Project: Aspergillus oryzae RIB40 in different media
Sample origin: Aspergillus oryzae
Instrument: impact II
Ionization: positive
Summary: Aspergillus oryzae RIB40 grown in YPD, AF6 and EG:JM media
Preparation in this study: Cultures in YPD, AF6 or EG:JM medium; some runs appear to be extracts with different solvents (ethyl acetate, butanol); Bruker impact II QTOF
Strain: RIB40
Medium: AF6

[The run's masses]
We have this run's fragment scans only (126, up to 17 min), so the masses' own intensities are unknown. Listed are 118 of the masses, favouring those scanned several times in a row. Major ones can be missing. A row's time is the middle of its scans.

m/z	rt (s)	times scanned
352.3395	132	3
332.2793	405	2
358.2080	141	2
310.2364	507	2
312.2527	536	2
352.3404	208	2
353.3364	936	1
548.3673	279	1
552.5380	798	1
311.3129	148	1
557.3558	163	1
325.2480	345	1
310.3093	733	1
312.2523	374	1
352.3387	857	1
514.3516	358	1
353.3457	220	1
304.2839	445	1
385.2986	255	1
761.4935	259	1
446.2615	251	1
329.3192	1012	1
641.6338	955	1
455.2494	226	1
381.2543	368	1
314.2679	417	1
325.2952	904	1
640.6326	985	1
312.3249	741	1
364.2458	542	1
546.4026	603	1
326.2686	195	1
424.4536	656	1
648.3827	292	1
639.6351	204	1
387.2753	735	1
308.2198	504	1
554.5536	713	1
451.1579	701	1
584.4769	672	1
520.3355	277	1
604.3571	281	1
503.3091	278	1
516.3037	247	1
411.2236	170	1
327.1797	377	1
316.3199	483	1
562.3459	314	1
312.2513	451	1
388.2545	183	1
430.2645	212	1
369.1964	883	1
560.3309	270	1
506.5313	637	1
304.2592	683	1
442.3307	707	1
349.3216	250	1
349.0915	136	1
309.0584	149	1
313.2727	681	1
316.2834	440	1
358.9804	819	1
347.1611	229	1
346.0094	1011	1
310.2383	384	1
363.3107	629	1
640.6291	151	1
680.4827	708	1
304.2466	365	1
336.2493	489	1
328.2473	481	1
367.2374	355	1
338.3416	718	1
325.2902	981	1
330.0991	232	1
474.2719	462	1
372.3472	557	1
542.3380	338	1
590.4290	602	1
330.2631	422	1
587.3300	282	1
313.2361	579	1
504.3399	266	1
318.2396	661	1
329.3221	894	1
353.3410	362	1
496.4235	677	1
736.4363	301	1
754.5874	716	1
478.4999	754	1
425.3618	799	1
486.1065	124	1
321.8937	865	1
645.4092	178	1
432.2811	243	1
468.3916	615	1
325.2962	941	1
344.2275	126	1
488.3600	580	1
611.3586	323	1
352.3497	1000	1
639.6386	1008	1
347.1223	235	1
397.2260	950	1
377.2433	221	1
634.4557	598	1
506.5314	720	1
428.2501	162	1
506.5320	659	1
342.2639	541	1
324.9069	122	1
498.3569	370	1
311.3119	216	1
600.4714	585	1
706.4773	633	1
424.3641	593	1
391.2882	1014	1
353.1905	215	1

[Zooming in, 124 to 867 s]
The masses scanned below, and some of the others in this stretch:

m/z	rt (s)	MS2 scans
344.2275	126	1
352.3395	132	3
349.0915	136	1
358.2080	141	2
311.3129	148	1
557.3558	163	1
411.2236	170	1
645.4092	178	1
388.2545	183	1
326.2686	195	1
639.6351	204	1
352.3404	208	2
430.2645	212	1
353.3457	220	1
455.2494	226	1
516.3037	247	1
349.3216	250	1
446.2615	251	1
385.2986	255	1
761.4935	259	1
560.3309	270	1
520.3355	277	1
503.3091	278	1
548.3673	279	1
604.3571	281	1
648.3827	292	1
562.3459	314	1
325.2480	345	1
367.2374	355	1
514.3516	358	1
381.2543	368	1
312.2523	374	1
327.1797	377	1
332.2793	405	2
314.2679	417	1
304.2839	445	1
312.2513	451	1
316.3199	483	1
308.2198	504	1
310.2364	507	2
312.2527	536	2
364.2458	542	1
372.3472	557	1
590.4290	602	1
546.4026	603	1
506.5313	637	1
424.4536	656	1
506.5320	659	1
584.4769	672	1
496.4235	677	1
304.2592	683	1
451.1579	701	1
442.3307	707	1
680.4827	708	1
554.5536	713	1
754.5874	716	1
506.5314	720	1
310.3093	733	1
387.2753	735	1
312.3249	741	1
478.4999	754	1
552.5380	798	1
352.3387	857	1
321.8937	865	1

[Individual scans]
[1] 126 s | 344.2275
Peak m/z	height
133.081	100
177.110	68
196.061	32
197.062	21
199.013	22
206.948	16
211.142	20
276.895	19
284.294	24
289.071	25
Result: Tentative composition C14H34NO8+. Some main peaks are unassigned, so the spectrum may be mixed.

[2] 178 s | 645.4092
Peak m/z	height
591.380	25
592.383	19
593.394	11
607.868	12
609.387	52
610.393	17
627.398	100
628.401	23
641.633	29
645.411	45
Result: Tentative composition C36H57N2O8+.

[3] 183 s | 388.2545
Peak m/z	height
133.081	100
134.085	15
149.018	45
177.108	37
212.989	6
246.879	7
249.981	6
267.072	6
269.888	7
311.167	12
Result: Tentative composition C16H38NO9+. Some main peaks are unassigned, so the spectrum may be mixed.

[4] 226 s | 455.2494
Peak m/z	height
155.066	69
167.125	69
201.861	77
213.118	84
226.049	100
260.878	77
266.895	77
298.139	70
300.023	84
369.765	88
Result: Tentative composition C20H39O11+. Another ion of the same compound would help confirm this. Some main peaks are unassigned, so the spectrum may be mixed.

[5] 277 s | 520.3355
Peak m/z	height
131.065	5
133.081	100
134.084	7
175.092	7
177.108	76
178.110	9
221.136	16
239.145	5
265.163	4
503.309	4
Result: Ion formula C22H50NO12+; adduct and structure open. This scan alone may not settle the call. Some main peaks are unassigned, so the spectrum may be mixed.

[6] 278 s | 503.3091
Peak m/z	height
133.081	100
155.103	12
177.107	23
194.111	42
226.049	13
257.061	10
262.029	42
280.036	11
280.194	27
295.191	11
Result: Tentative composition C22H47O12+. Some main peaks are unassigned, so the spectrum may be mixed.

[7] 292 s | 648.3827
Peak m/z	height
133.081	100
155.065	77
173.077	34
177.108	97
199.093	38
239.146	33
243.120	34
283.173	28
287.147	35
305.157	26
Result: Ion formula C28H58NO15+; adduct and structure open. This scan alone may not settle the call. Some main peaks are unassigned, so the spectrum may be mixed.

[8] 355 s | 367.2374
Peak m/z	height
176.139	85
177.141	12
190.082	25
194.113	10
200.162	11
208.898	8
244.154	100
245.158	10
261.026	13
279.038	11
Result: Tentative composition C23H31N2O2+. Some main peaks are unassigned, so the spectrum may be mixed.

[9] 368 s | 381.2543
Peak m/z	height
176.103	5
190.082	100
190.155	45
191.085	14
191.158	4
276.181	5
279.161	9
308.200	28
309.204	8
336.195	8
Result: Ion formula C24H33N2O2+; adduct and structure open. Some main peaks are unassigned, so the spectrum may be mixed.

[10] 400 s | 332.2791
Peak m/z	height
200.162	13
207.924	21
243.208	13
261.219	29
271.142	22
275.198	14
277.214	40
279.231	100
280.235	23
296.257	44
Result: Tentative composition C18H38NO4+. Some main peaks are unassigned, so the spectrum may be mixed.

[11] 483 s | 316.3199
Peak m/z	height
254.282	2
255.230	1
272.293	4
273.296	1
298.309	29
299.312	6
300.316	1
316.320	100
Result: Tentative composition C19H42NO2+.

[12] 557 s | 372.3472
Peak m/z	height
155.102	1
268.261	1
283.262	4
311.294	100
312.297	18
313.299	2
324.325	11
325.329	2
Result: Likely formula C22H45NO3 ([M+H]+, ion C22H46NO3+). Class: Fatty Acyls. This scan alone may not settle the call.
Candidates for C22H45NO3 [M+H]+, with the chance of each: N,N-bis(2-hydroxyethyl)octadecanamide, CCCCCCCCCCCCCCCCCC(=O)N(CCO)CCO 29%; 2-(2-hydroxyethylamino)ethyl octadecanoate, CCCCCCCCCCCCCCCCCC(=O)OCCNCCO 3%; other 68%
Annotated peaks: 324.325: C21H42NO+; 311.294: C20H39O2+

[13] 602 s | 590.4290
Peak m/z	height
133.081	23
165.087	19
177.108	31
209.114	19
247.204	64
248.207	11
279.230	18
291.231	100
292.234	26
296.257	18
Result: [M+NH4]+ of C31H56O9; a weak lead is CCCCCCCCCc1ccc(OCCOCCOCCOCCOCCOCCOCCOCCO)cc1 or something close to it.

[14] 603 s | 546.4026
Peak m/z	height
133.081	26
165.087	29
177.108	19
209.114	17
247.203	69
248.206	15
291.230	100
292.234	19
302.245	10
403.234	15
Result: Ion formula C29H56NO8+; adduct and structure open.

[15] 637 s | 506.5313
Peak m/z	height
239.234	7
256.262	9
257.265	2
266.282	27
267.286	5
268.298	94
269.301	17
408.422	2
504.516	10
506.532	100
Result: Tentative composition C34H68NO+.

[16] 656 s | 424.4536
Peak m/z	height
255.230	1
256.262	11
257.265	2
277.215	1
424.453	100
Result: Ion formula C28H58NO+; adduct and structure open. This scan alone may not settle the call.

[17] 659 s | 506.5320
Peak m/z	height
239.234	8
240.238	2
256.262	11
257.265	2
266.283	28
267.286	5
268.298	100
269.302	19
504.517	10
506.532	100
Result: Tentative composition C34H68NO+.

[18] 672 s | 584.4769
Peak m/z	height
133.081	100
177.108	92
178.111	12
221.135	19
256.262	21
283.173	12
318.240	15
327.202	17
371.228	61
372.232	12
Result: Tentative composition C30H66NO9+. Some main peaks are unassigned, so the spectrum may be mixed.

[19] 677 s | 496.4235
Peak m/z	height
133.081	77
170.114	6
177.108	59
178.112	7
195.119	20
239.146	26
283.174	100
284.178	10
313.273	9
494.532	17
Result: Tentative composition C26H58NO7+. This scan alone may not settle the call. Some main peaks are unassigned, so the spectrum may be mixed.

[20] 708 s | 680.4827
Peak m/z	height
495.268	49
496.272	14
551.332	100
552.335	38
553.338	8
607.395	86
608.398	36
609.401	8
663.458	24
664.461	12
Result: Tentative composition C42H67NO4P+.

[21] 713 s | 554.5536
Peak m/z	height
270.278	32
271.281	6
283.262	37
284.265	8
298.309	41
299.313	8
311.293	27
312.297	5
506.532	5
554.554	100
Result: Ion formula C35H72NO3+; adduct and structure open.

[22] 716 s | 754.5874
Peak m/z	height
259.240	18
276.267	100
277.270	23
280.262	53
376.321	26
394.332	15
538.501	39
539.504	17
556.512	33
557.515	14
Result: Ion formula C43H80NO9+; adduct and structure open.

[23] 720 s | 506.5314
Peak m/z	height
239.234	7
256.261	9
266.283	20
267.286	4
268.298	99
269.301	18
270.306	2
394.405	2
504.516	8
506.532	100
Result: Tentative composition C34H68NO+.

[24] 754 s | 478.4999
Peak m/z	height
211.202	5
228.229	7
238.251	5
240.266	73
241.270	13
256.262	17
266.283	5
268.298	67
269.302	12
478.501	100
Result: Tentative composition C32H64NO+.

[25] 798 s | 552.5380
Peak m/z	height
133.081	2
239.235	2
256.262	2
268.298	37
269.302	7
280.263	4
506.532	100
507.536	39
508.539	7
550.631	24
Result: Likely formula C35H69NO3 ([M+H]+, ion C35H70NO3+).

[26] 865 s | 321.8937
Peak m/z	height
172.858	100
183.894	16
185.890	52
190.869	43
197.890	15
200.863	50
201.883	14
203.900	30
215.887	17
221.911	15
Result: Likely inorganic or metal-containing ion.

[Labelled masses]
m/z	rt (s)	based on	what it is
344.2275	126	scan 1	tentatively C14H34NO8+ (the spectrum may be mixed)
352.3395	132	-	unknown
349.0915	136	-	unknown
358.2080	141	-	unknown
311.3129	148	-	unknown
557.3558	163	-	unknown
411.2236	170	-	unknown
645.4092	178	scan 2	tentatively C36H57N2O8+
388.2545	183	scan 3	tentatively C16H38NO9+ (the spectrum may be mixed)
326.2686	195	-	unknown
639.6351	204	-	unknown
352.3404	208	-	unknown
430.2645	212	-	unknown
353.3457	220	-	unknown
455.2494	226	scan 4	tentatively C20H39O11+ (the spectrum may be mixed)
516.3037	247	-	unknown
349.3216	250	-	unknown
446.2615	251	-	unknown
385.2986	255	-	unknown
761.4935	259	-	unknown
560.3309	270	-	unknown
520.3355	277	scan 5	probably C22H50NO12+ (the spectrum may be mixed)
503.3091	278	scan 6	tentatively C22H47O12+ (the spectrum may be mixed)
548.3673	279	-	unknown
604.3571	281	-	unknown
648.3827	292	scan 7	probably C28H58NO15+ (the spectrum may be mixed)
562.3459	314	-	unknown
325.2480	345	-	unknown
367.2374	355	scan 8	tentatively C23H31N2O2+ (the spectrum may be mixed)
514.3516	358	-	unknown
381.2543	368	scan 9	probably C24H33N2O2+ (the spectrum may be mixed)
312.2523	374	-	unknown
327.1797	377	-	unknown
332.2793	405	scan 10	tentatively C18H38NO4+ (the spectrum may be mixed)
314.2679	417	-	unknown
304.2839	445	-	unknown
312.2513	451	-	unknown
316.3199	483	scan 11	tentatively C19H42NO2+
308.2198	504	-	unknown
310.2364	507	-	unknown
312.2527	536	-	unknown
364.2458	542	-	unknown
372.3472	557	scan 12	probably C22H45NO3 [M+H]+
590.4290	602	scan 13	tentatively CCCCCCCCCc1ccc(OCCOCCOCCOCCOCCOCCOCCOCCO)cc1 or an isomer, C31H56O9 [M+NH4]+, usually a lab contaminant
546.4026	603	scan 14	probably C29H56NO8+
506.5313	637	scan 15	tentatively C34H68NO+
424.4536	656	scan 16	probably C28H58NO+
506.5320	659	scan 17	tentatively C34H68NO+
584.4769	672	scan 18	tentatively C30H66NO9+ (the spectrum may be mixed)
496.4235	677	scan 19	tentatively C26H58NO7+ (the spectrum may be mixed)
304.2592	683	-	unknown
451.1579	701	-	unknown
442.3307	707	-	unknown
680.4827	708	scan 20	tentatively C42H67NO4P+
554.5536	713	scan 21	probably C35H72NO3+
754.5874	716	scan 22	probably C43H80NO9+
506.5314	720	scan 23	tentatively C34H68NO+
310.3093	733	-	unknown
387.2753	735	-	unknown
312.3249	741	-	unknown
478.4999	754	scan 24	tentatively C32H64NO+
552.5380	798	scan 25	probably C35H69NO3 [M+H]+
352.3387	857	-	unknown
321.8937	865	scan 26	probably an inorganic or metal-containing ion